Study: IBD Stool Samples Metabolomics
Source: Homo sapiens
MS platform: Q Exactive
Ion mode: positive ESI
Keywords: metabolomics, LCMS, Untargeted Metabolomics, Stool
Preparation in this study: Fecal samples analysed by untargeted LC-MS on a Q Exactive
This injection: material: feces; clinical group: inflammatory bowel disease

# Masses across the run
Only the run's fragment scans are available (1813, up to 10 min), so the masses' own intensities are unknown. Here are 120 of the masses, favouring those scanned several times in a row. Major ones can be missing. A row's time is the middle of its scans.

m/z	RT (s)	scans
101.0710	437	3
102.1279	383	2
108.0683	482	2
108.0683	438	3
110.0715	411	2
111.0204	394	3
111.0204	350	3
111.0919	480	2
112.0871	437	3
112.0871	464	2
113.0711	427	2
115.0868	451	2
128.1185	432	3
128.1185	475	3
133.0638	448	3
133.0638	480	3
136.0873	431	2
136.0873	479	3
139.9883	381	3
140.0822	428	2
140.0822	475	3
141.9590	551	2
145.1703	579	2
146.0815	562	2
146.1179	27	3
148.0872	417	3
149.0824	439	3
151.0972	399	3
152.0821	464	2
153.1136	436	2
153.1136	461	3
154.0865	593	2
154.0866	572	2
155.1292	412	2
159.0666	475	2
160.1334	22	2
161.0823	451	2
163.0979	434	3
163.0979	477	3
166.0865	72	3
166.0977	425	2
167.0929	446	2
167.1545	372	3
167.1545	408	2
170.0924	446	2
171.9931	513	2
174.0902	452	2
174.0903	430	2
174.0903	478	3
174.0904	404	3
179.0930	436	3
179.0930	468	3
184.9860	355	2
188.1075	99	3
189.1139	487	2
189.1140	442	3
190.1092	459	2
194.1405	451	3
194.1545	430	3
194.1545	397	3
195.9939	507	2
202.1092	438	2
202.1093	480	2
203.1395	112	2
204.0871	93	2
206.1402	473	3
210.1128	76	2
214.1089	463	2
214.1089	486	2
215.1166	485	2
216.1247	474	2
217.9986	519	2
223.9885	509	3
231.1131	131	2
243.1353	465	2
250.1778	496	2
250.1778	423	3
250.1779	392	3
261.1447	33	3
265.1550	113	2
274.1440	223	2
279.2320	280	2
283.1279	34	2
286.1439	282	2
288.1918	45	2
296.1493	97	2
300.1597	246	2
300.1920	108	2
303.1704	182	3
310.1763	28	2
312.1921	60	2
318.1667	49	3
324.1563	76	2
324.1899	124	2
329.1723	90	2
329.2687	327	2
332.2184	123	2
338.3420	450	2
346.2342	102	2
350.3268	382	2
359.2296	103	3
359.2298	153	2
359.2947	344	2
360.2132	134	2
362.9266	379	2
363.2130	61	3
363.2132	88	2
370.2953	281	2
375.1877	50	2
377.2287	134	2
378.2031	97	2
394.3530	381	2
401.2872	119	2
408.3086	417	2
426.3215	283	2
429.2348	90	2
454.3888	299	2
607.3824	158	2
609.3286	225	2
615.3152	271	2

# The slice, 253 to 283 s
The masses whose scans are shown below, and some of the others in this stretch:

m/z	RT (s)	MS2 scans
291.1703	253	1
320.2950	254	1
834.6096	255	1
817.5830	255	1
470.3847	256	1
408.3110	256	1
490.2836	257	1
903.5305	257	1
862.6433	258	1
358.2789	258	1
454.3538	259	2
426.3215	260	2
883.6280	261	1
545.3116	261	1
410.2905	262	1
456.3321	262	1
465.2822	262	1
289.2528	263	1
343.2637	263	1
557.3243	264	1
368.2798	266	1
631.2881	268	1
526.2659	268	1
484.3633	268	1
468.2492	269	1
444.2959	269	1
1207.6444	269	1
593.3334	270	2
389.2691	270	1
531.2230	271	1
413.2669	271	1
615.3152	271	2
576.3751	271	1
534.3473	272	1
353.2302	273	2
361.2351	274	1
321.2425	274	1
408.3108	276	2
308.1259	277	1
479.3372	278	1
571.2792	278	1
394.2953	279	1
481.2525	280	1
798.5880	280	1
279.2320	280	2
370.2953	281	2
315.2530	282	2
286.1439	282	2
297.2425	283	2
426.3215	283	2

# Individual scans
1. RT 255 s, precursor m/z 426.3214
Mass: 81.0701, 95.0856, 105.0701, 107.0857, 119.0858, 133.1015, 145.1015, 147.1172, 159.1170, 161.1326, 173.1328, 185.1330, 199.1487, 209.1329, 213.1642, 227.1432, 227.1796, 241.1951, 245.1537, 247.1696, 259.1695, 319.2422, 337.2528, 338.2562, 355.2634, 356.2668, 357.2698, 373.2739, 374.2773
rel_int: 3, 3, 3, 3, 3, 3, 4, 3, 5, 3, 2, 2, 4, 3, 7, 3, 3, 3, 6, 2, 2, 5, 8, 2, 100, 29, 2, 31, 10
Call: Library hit: cholic acid; C24H40O5; [M+NH4]+; CC(CCC(=O)O)C1CCC2C3C(O)CC4CC(O)CCC4(C)C3CC(O)C12C.
Fragment ions:
  m/z 81.0701 C6H9+
  m/z 95.0856 C7H11+
  m/z 105.0701 C8H9+
  m/z 107.0857 C8H11+
  m/z 119.0858 C9H11+
  m/z 133.1015 C10H13+
  m/z 145.1015 C11H13+
  m/z 147.1172 C11H15+
  m/z 159.1170 C12H15+
  m/z 161.1326 C12H17+
  m/z 173.1328 C13H17+
  m/z 185.1330 C14H17+
  m/z 199.1487 C15H19+
  m/z 209.1329 C16H17+
  m/z 213.1642 C16H21+
  m/z 227.1432 C16H19O+
  m/z 227.1796 C17H23+
  m/z 337.2528 C24H33O+
  m/z 355.2634 C24H35O2+
  m/z 373.2739 C24H37O3+ (2 H2O + NH3 lost)

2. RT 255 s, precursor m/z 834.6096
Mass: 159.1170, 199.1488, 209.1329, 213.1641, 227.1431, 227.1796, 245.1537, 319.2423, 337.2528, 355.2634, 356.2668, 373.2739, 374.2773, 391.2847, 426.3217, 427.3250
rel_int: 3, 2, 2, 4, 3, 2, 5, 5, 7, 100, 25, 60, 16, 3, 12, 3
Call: Elutes with scan 1, and the two masses fit one molecule, C24H40O5, as [M+NH4]+ there and [2M+NH4]+ here. That would make the ion C48H84NO10+.
Fragment ions:
  m/z 213.1641 C16H21+
  m/z 245.1537 C16H21O2+
  m/z 319.2423 C24H31+
  m/z 337.2528 C24H33O+
  m/z 355.2634 C24H35O2+
  m/z 373.2739 C24H37O3+
  m/z 426.3217 C24H44NO5+

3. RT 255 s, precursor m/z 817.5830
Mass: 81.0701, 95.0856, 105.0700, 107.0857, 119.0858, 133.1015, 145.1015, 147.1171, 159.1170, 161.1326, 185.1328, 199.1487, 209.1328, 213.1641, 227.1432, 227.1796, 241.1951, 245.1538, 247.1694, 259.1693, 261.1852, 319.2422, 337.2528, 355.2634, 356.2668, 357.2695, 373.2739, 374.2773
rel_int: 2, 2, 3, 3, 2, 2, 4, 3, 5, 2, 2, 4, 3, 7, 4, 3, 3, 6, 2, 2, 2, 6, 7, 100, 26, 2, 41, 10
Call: Appears at about the same time as scan 1, and together they fit one molecule, C24H40O5, as [M+NH4]+ there and [2M+H]+ here. That would make the ion C48H81O10+.
Fragment ions:
  m/z 159.1170 C12H15+
  m/z 213.1641 C16H21+
  m/z 245.1538 C16H21O2+
  m/z 319.2422 C24H31+
  m/z 337.2528 C24H33O+
  m/z 355.2634 C24H35O2+
  m/z 373.2739 C24H37O3+

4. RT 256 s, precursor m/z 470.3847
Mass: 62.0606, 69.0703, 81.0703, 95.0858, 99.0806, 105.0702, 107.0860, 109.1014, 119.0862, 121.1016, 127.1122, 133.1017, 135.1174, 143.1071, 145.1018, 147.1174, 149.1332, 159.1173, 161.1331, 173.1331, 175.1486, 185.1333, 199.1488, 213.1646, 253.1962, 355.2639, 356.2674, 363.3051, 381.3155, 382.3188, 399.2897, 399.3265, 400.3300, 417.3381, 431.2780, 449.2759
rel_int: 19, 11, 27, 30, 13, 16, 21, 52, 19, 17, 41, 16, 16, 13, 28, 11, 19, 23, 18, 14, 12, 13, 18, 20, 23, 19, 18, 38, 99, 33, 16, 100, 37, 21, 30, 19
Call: Likely formula C27H48O5 ([M+NH4]+, ion C27H52NO5+). (p = 0.94). Likely class: Steroids and steroid derivatives.
Fragment ions:
  m/z 69.0703 C5H9+
  m/z 81.0703 C6H9+
  m/z 95.0858 C7H11+
  m/z 99.0806 C6H11O+
  m/z 105.0702 C8H9+
  m/z 107.0860 C8H11+
  m/z 109.1014 C8H13+
  m/z 119.0862 C9H11+
  m/z 121.1016 C9H13+
  m/z 127.1122 C8H15O+
  m/z 133.1017 C10H13+
  m/z 135.1174 C10H15+
  m/z 143.1071 C8H15O2+
  m/z 145.1018 C11H13+
  m/z 147.1174 C11H15+
  m/z 149.1332 C11H17+
  m/z 159.1173 C12H15+
  m/z 161.1331 C12H17+
  m/z 173.1331 C13H17+
  m/z 175.1486 C13H19+
  m/z 185.1333 C14H17+
  m/z 199.1488 C15H19+
  m/z 213.1646 C16H21+
  m/z 253.1962 C19H25+
  m/z 381.3155 C27H41O+
  m/z 399.3265 C27H43O2+
  m/z 417.3381 C27H45O3+ (2 H2O + NH3 lost)
Structure candidates for C27H48O5 [M+NH4]+, most likely first:
  5beta-Bufol, CC(CCCC(C)(O)CO)C1CCC2C3C(O)CC4CC(O)CCC4(C)C3CC(O)C12C 0.09
  5alpha-cholestan-3beta,6alpha,8beta,15alpha,24S-triol, CC(C)C(O)CCC(C)C1CC(O)C2C1(C)CCC1C3(C)CCC(O)CC3C(O)CC12O 0.06
  something else 0.85

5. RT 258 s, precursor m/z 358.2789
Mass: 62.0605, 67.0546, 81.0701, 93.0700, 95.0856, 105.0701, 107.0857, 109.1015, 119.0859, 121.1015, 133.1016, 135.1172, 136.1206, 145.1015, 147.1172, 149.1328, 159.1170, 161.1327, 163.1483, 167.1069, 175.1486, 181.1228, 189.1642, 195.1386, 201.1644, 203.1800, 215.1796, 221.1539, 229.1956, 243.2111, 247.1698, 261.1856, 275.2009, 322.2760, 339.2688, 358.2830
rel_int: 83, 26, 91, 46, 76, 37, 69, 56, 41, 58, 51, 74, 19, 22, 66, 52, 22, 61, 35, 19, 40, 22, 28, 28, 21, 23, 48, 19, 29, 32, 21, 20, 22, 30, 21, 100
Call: Candidate ion formulas, none certain: C20H40NO2S+, score 0.21. Fragments with one fitting formula: 149.1328 C11H17+, 147.1172 C11H15+, 145.1015 C11H13+, 135.1172 C10H15+, 133.1016 C10H13+, 121.1015 C9H13+, 119.0859 C9H11+, 109.1015 C8H13+, 107.0857 C8H11+, 105.0701 C8H9+, 95.0856 C7H11+, 93.0700 C7H9+, 81.0701 C6H9+, 67.0546 C5H7+, 62.0605 C2H8NO+.

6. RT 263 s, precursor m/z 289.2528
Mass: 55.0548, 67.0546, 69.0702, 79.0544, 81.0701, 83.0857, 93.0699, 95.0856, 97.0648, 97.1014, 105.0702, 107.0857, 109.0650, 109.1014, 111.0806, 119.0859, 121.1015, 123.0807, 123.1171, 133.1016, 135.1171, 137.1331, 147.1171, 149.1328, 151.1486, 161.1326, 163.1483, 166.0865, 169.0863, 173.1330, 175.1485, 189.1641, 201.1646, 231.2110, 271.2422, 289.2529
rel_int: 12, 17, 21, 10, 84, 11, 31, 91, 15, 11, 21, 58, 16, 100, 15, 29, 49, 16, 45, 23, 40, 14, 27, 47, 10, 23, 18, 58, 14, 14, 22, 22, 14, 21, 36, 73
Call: Ion formula C20H33O+; adduct and structure open. (p = 1.00).
Fragment ions:
  m/z 55.0548 C4H7+
  m/z 67.0546 C5H7+
  m/z 69.0702 C5H9+
  m/z 79.0544 C6H7+
  m/z 81.0701 C6H9+
  m/z 83.0857 C6H11+
  m/z 93.0699 C7H9+ (C13H24O lost)
  m/z 95.0856 C7H11+ (C13H22O lost)
  m/z 97.0648 C6H9O+ (C14H24 lost)
  m/z 97.1014 C7H13+ (C13H20O lost)
  m/z 105.0702 C8H9+ (C12H24O lost)
  m/z 107.0857 C8H11+ (C12H22O lost)
  m/z 109.0650 C7H9O+ (C13H24 lost)
  m/z 109.1014 C8H13+ (C12H20O lost)
  m/z 111.0806 C7H11O+ (C13H22 lost)
  m/z 119.0859 C9H11+ (C11H22O lost)
  m/z 121.1015 C9H13+ (C11H20O lost)
  m/z 123.0807 C8H11O+ (C12H22 lost)
  m/z 123.1171 C9H15+ (C11H18O lost)
  m/z 133.1016 C10H13+ (C10H20O lost)
  m/z 135.1171 C10H15+ (C10H18O lost)
  m/z 137.1331 C10H17+ (C10H16O lost)
  m/z 147.1171 C11H15+ (C9H18O lost)
  m/z 149.1328 C11H17+ (C9H16O lost)
  m/z 151.1486 C11H19+ (C9H14O lost)
  m/z 161.1326 C12H17+ (C8H16O lost)
  m/z 163.1483 C12H19+ (C8H14O lost)
  m/z 173.1330 C13H17+ (C7H16O lost)
  m/z 175.1485 C13H19+ (C7H14O lost)
  m/z 189.1641 C14H21+ (C6H12O lost)
  m/z 201.1646 C15H21+ (C5H12O lost)
  m/z 231.2110 C17H27+ (C3H6O lost)
  m/z 271.2422 C20H31+ (H2O lost)
  m/z 289.2529 precursor

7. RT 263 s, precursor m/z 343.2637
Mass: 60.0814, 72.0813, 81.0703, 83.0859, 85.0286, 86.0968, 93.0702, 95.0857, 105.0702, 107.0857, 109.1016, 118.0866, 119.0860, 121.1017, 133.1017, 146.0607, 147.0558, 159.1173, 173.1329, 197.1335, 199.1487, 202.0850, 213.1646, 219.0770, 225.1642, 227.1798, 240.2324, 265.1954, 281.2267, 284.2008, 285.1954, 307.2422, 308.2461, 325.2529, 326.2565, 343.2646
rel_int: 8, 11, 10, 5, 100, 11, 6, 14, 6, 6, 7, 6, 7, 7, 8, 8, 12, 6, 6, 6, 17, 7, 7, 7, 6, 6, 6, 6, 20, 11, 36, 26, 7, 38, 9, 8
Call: Precursor loses H2O to 325.2529, 2 H2O to 307.2422. Fragments with one fitting formula: 173.1329 C13H17+, 159.1173 C12H15+, 133.1017 C10H13+, 121.1017 C9H13+, 119.0860 C9H11+, 118.0866 C5H12NO2+, 109.1016 C8H13+, 107.0857 C8H11+, 105.0702 C8H9+, 95.0857 C7H11+, 93.0702 C7H9+, 86.0968 C5H12N+, 85.0286 C4H5O2+, 83.0859 C6H11+, 81.0703 C6H9+, 72.0813 C4H10N+, 60.0814 C3H10N+. Commonly read as 85.0286 (the acylcarnitine marker), though other structures fit.

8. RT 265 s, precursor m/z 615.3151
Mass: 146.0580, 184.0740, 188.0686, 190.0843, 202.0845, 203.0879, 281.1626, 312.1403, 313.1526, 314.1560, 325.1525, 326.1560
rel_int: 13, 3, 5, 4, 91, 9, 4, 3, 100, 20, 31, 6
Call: [M+Na]+ of C33H44N4O6, probably Urobilinogen, CCC1=C(C)C(Cc2[nH]c(Cc3[nH]c(CC4NC(=O)C(C)=C4CC)c(C)c3CCC(=O)O)c(CCC(=O)O)c2C)NC1=O. (p = 0.73).
Fragment ions:
  m/z 146.0580 C7H9NNaO+
  m/z 188.0686 C9H11NNaO2+
  m/z 190.0843 C9H13NNaO2+
  m/z 202.0845 C10H13NNaO2+
  m/z 313.1526 C16H22N2NaO3+
  m/z 325.1525 C17H22N2NaO3+
Structure candidates for C33H44N4O6 [M+Na]+, most likely first:
  Urobilinogen, CCC1=C(C)C(Cc2[nH]c(Cc3[nH]c(CC4NC(=O)C(C)=C4CC)c(C)c3CCC(=O)O)c(CCC(=O)O)c2C)NC1=O 0.73
  CCC1=C(C)C(Cc2[nH]c(Cc3[nH]c(CC4NC(=O)C(CC)=C4C)c(C)c3CCC(=O)O)c(CCC(=O)O)c2C)NC1=O 0.08
  something else 0.19

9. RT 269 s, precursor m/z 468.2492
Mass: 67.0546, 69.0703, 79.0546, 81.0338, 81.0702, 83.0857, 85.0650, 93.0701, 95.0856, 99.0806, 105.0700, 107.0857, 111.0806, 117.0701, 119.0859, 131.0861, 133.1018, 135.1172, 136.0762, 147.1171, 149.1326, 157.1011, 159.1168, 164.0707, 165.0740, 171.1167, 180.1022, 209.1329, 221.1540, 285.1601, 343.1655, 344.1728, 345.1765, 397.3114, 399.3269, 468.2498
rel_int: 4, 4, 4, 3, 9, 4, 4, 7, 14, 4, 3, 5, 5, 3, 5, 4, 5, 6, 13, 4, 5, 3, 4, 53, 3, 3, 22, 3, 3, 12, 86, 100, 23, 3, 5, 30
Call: Candidate ion formulas, none certain: C26H34N3O5+, score 0.58. The first would be C26H33N3O5 as [M+H]+. Assuming C26H34N3O5+: peaks explained: 343.1655 C19H23N2O4+, 285.1601 C17H21N2O2+, 180.1022 C10H14NO2+, 164.0707 C9H10NO2+, 159.1168 C12H15+, 149.1326 C11H17+, 136.0762 C8H10NO+, 135.1172 C10H15+, 133.1018 C10H13+, 119.0859 C9H11+, 111.0806 C7H11O+, 107.0857 C8H11+, 95.0856 C7H11+, 93.0701 C7H9+, 81.0702 C6H9+, 69.0703 C5H9+, 67.0546 C5H7+.

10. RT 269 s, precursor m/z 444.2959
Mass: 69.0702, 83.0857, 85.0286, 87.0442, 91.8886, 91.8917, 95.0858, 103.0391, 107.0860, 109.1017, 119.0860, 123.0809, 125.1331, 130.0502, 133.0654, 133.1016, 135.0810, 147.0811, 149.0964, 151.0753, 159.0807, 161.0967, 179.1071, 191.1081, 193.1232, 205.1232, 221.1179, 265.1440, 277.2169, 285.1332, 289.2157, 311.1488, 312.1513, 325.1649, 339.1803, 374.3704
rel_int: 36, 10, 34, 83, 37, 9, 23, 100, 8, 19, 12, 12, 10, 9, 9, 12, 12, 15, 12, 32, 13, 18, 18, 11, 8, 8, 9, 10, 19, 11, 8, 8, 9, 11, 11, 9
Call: Best ion formula, uncertain: C23H42NO7+. (p = 0.55).
Fragment ions:
  m/z 69.0702 C5H9+
  m/z 83.0857 C6H11+
  m/z 85.0286 C4H5O2+
  m/z 87.0442 C4H7O2+
  m/z 95.0858 C7H11+
  m/z 103.0391 C4H7O3+
  m/z 107.0860 C8H11+
  m/z 109.1017 C8H13+
  m/z 119.0860 C9H11+
  m/z 123.0809 C8H11O+
  m/z 125.1331 C9H17+
  m/z 130.0502 C5H8NO3+
  m/z 133.0654 C9H9O+
  m/z 133.1016 C10H13+
  m/z 135.0810 C9H11O+
  m/z 147.0811 C10H11O+
  m/z 149.0964 C10H13O+
  m/z 151.0753 C9H11O2+
  m/z 159.0807 C11H11O+
  m/z 161.0967 C11H13O+
  m/z 179.1071 C11H15O2+
  m/z 193.1232 C12H17O2+
  m/z 205.1232 C13H17O2+
  m/z 221.1179 C13H17O3+
  m/z 277.2169 C18H29O2+ (C5H13NO5 lost)
  m/z 285.1332 C14H21O6+ (C9H21NO lost)

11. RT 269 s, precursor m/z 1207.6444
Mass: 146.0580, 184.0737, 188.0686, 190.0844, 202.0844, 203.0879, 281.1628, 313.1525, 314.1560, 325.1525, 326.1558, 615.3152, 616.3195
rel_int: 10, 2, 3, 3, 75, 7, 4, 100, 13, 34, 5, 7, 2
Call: Appears at about the same time as scan 8, and together they fit one molecule, C33H44N4O6, as [M+Na]+ there and [2M+Na]+ here. The ion is then C66H88N8NaO12+.
Fragment ions:
  m/z 146.0580 C7H9NNaO+

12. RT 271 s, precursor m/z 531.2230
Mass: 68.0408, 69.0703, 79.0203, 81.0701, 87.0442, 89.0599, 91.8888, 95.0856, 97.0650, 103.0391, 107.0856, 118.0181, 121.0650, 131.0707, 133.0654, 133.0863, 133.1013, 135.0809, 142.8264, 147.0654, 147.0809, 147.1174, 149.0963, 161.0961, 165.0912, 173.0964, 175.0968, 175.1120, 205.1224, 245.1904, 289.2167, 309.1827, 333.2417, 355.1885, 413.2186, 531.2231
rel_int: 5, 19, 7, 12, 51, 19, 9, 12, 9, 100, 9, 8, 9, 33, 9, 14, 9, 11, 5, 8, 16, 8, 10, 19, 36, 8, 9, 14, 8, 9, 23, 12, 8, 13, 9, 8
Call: Best ion formula, uncertain: C28H35O10+. (p = 0.80).
Fragment ions:
  m/z 69.0703 C5H9+
  m/z 81.0701 C6H9+
  m/z 87.0442 C4H7O2+
  m/z 89.0599 C4H9O2+
  m/z 95.0856 C7H11+
  m/z 97.0650 C6H9O+
  m/z 103.0391 C4H7O3+
  m/z 107.0856 C8H11+
  m/z 121.0650 C8H9O+
  m/z 131.0707 C6H11O3+
  m/z 133.0654 C9H9O+
  m/z 133.0863 C6H13O3+
  m/z 133.1013 C10H13+
  m/z 135.0809 C9H11O+
  m/z 147.0654 C6H11O4+
  m/z 147.0809 C10H11O+
  m/z 147.1174 C11H15+
  m/z 149.0963 C10H13O+
  m/z 161.0961 C11H13O+
  m/z 165.0912 C10H13O2+
  m/z 173.0964 C12H13O+
  m/z 175.0968 C8H15O4+
  m/z 175.1120 C12H15O+
  m/z 205.1224 C13H17O2+
  m/z 245.1904 C17H25O+
  m/z 289.2167 C19H29O2+
  m/z 531.2231 precursor

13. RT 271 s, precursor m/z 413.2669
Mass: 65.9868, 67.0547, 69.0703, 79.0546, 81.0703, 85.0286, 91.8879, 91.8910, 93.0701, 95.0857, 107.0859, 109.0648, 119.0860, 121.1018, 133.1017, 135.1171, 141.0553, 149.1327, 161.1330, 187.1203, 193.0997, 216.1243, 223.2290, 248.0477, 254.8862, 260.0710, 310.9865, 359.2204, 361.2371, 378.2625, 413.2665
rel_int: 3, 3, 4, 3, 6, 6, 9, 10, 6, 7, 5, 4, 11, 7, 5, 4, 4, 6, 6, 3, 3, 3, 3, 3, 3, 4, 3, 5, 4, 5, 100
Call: Best ion formula, uncertain: C24H38NaO4+. (p = 0.84).
Fragment ions:
  m/z 67.0547 C5H7+
  m/z 69.0703 C5H9+
  m/z 79.0546 C6H7+
  m/z 81.0703 C6H9+
  m/z 85.0286 C4H5O2+
  m/z 93.0701 C7H9+
  m/z 95.0857 C7H11+
  m/z 107.0859 C8H11+
  m/z 109.0648 C7H9O+
  m/z 119.0860 C9H11+
  m/z 121.1018 C9H13+
  m/z 133.1017 C10H13+
  m/z 135.1171 C10H15+
  m/z 141.0553 C7H9O3+
  m/z 149.1327 C11H17+
  m/z 161.1330 C12H17+
  m/z 359.2204 C20H32NaO4+ (C4H6 lost)
  m/z 361.2371 C22H33O4+ (C2H5Na lost)
  m/z 413.2665 precursor
Structure candidates for C24H38O4 [M+Na]+, most likely first:
  3a,7k-chenodeoxy-cholic-acid, CC(CCC(=O)O)C1CCC2C3C(=O)CC4CC(O)CCC4(C)C3CCC12C 0.26
  12alpha-hydroxy-3-oxo-5beta-cholan-24-oate, CC(CCC(=O)O)C1CCC2C3CCC4CC(=O)CCC4(C)C3CC(O)C12C 0.05
  3beta,6beta-Dihydroxychol-4-en-24-oic Acid, CC(CCC(=O)O)C1CCC2C3CC(O)C4=CC(O)CCC4(C)C3CCC12C 0.04
  3beta,7beta-Dihydroxychol-5-en-24-oic Acid, CC(CCC(=O)O)C1CCC2C3C(O)C=C4CC(O)CCC4(C)C3CCC12C 0.04
  something else 0.61

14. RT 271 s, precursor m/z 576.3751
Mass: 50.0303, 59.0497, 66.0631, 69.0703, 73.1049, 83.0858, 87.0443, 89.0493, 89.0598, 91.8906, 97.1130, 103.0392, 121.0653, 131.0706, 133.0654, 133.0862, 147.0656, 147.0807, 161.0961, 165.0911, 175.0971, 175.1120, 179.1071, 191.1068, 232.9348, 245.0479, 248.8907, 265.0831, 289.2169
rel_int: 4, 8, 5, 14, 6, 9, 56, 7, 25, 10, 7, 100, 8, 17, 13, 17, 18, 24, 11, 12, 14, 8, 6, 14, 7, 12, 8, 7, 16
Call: Likely formula C29H50O10 ([M+NH4]+, ion C29H54NO10+). (p = 0.91).
Fragment ions:
  m/z 59.0497 C3H7O+
  m/z 69.0703 C5H9+
  m/z 83.0858 C6H11+
  m/z 87.0443 C4H7O2+
  m/z 89.0598 C4H9O2+
  m/z 103.0392 C4H7O3+
  m/z 121.0653 C8H9O+
  m/z 131.0706 C6H11O3+
  m/z 133.0654 C9H9O+
  m/z 133.0862 C6H13O3+
  m/z 147.0656 C6H11O4+
  m/z 147.0807 C10H11O+
  m/z 161.0961 C11H13O+
  m/z 165.0911 C10H13O2+
  m/z 175.0971 C8H15O4+
  m/z 175.1120 C12H15O+
  m/z 179.1071 C11H15O2+
  m/z 191.1068 C12H15O2+
  m/z 289.2169 C19H29O2+

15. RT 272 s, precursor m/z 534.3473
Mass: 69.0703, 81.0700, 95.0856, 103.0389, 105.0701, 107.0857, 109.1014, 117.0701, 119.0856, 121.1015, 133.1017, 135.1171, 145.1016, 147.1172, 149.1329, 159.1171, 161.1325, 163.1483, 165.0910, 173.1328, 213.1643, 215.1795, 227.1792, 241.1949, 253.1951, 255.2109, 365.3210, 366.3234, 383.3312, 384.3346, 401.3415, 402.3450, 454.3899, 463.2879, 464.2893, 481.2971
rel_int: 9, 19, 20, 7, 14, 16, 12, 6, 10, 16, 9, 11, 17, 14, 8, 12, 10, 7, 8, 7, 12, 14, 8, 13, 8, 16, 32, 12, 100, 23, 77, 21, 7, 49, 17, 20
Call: Likely formula C27H48O7S ([M+NH4]+, ion C27H52NO7S+).

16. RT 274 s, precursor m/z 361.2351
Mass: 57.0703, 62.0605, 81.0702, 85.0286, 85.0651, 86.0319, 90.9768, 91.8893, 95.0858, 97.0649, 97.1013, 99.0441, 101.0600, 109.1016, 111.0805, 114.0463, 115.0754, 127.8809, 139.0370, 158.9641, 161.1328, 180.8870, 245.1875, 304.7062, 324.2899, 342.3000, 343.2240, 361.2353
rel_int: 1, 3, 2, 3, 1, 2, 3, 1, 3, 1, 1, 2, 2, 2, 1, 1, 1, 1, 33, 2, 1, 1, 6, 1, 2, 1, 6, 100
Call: Likely formula C20H34O4 ([M+Na]+, ion C20H34NaO4+). (p = 0.92).
Fragment ions:
  m/z 81.0702 C6H9+
  m/z 85.0286 C4H5O2+
  m/z 95.0858 C7H11+
  m/z 99.0441 C5H7O2+
  m/z 101.0600 C5H9O2+
  m/z 109.1016 C8H13+
  m/z 139.0370 C5H8NaO3+
  m/z 245.1875 C15H26NaO+ (C5H8O3 lost)
  m/z 343.2240 C20H32NaO3+ (H2O lost)
  m/z 361.2353 precursor

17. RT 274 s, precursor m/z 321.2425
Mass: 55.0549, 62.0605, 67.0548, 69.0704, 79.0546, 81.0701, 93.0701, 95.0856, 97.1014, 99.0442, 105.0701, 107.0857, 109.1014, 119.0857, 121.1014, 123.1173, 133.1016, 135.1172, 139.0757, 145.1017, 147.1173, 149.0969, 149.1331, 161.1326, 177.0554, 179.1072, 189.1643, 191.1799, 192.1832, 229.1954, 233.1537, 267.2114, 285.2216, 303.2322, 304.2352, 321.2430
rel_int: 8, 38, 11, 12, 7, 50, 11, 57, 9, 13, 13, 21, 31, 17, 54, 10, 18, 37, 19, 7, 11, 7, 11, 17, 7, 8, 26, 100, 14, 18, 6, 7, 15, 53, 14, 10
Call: Likely formula C20H32O3 ([M+H]+, ion C20H33O3+). (p = 0.83).
Fragment ions:
  m/z 55.0549 C4H7+
  m/z 67.0548 C5H7+
  m/z 69.0704 C5H9+
  m/z 79.0546 C6H7+
  m/z 81.0701 C6H9+
  m/z 93.0701 C7H9+
  m/z 95.0856 C7H11+
  m/z 97.1014 C7H13+
  m/z 99.0442 C5H7O2+
  m/z 105.0701 C8H9+
  m/z 107.0857 C8H11+
  m/z 109.1014 C8H13+
  m/z 119.0857 C9H11+
  m/z 121.1014 C9H13+
  m/z 123.1173 C9H15+ (C11H18O3 lost)
  m/z 133.1016 C10H13+ (C10H20O3 lost)
  m/z 135.1172 C10H15+ (C10H18O3 lost)
  m/z 139.0757 C8H11O2+ (C12H22O lost)
  m/z 145.1017 C11H13+ (C9H20O3 lost)
  m/z 147.1173 C11H15+ (C9H18O3 lost)
  m/z 149.0969 C10H13O+ (C10H20O2 lost)
  m/z 149.1331 C11H17+ (C9H16O3 lost)
  m/z 161.1326 C12H17+ (C8H16O3 lost)
  m/z 179.1072 C11H15O2+ (C9H18O lost)
  m/z 189.1643 C14H21+ (C6H12O3 lost)
  m/z 191.1799 C14H23+ (C6H10O3 lost)
  m/z 229.1954 C17H25+ (C3H8O3 lost)
  m/z 233.1537 C15H21O2+ (C5H12O lost)
  m/z 267.2114 C20H27+ (3 H2O lost)
  m/z 285.2216 C20H29O+ (2 H2O lost)
  m/z 303.2322 C20H31O2+ (H2O lost)
  m/z 321.2430 precursor

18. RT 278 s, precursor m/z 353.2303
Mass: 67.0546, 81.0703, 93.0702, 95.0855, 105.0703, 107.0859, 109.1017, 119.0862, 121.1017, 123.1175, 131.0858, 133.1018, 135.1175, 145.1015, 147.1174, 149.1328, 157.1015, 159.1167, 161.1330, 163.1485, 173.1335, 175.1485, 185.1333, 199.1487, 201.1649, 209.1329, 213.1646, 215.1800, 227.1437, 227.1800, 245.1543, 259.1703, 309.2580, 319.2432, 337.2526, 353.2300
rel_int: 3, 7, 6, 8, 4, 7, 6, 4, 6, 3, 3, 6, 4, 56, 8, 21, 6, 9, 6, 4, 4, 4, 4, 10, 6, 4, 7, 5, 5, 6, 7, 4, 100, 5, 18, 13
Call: Best ion formula, uncertain: C18H34NaO5+. A better scan would help confirm this. Much of the strong signal is not assigned to this ion.

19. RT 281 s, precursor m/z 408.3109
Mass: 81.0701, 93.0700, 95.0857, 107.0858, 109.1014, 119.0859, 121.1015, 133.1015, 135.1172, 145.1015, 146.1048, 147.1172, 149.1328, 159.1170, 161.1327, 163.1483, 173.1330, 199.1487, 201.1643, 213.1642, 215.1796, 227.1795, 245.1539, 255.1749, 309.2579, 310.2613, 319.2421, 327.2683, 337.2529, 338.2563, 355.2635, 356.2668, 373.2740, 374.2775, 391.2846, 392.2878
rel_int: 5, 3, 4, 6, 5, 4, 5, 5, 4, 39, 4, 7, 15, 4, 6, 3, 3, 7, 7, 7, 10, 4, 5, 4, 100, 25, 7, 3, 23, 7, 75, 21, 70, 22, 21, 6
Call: Formula C24H38O4, ion [M+NH4]+. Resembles 12-Ketolithocholic acid (CC(CCC(=O)O)C1CCC2C3CCC4CC(O)CCC4(C)C3CC(=O)C12C) but not peak for peak; possibly an isomer.
Fragment ions:
  m/z 81.0701 C6H9+
  m/z 93.0700 C7H9+
  m/z 95.0857 C7H11+
  m/z 107.0858 C8H11+
  m/z 109.1014 C8H13+
  m/z 119.0859 C9H11+
  m/z 121.1015 C9H13+
  m/z 133.1015 C10H13+
  m/z 135.1172 C10H15+
  m/z 145.1015 C11H13+
  m/z 147.1172 C11H15+
  m/z 149.1328 C11H17+
  m/z 159.1170 C12H15+
  m/z 161.1327 C12H17+
  m/z 163.1483 C12H19+
  m/z 173.1330 C13H17+
  m/z 199.1487 C15H19+
  m/z 201.1643 C15H21+
  m/z 213.1642 C16H21+
  m/z 215.1796 C16H23+ (C8H19NO4 lost)
  m/z 309.2579 C23H33+
  m/z 337.2529 C24H33O+
  m/z 355.2635 C24H35O2+ (2 H2O + NH3 lost)
  m/z 373.2740 C24H37O3+ (H2O + NH3 lost)
  m/z 391.2846 C24H39O4+ (NH3 lost)

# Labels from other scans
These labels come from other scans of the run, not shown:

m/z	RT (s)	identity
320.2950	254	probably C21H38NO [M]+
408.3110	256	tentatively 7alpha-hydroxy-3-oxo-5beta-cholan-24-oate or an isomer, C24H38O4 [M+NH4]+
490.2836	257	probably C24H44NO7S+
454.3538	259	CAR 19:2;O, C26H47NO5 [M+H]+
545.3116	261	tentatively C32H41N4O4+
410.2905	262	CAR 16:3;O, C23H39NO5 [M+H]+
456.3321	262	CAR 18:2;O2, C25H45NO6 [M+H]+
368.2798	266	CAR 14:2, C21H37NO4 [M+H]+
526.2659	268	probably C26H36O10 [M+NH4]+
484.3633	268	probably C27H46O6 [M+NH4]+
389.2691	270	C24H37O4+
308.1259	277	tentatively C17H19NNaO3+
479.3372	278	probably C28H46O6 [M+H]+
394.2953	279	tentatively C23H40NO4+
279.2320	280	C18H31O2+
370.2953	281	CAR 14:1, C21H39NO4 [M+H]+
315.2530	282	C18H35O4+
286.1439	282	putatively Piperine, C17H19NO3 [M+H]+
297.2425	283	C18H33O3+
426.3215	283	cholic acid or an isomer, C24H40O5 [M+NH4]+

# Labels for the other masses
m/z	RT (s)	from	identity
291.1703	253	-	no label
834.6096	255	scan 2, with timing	probably [2M+NH4]+ of the molecule that gives 426.3215 (putatively cholic acid)
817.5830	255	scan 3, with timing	probably [2M+H]+ of the molecule that gives 426.3215 (putatively cholic acid)
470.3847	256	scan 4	probably C27H48O5 [M+NH4]+
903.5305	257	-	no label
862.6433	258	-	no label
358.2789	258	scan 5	no label
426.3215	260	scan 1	putatively cholic acid, C24H40O5 [M+NH4]+
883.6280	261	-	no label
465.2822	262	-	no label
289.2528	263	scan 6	C20H33O+
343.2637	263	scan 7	no label
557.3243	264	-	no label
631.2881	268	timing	probably [M+K]+ of the molecule that gives 615.3152 (likely Urobilinogen)
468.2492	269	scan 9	no label
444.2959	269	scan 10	tentatively C23H42NO7+
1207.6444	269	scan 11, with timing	probably [2M+Na]+ of the molecule that gives 615.3152 (likely Urobilinogen)
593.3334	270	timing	probably [M+H]+ of the molecule that gives 615.3152 (likely Urobilinogen)
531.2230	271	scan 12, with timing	tentatively C28H35O10+, though it may just be [M+Na]+ of the molecule that gives 526.2659 (C26H36O10)
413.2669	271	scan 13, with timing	probably [M+Na]+ of the molecule that gives 408.3108 (tentatively 12-Ketolithocholic acid or an isomer)
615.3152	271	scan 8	likely Urobilinogen, C33H44N4O6 [M+Na]+
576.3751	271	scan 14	probably C29H50O10 [M+NH4]+
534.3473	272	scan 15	probably C27H48O7S [M+NH4]+
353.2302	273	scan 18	tentatively C18H34NaO5+ (the spectrum may be mixed)
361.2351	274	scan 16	probably C20H34O4 [M+Na]+
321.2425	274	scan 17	probably C20H32O3 [M+H]+
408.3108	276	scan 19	tentatively 12-Ketolithocholic acid or an isomer, C24H38O4 [M+NH4]+
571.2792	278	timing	probably [2M+H]+ of the molecule that gives 286.1439 (putatively Piperine)
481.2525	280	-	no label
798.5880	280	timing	probably [2M+NH4]+ of the molecule that gives 408.3108 (tentatively 12-Ketolithocholic acid or an isomer)

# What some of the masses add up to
- At 260 s, 3 masses probably come from one molecule, putatively cholic acid (C24H40O5): 426.3215 [M+NH4]+, 817.5830 [2M+H]+ and 834.6096 [2M+NH4]+.
- At 271 s, 4 masses probably come from one molecule, likely Urobilinogen (C33H44N4O6): 615.3152 [M+Na]+, 593.3334 [M+H]+, 631.2881 [M+K]+ and 1207.6444 [2M+Na]+.
- At 276 s, 3 masses probably come from one molecule, tentatively 12-Ketolithocholic acid or an isomer (C24H38O4): 408.3108 [M+NH4]+, 413.2669 [M+Na]+ and 798.5880 [2M+NH4]+.
- At 282 s, 2 masses probably come from one molecule, putatively Piperine (C17H19NO3): 286.1439 [M+H]+ and 571.2792 [2M+H]+.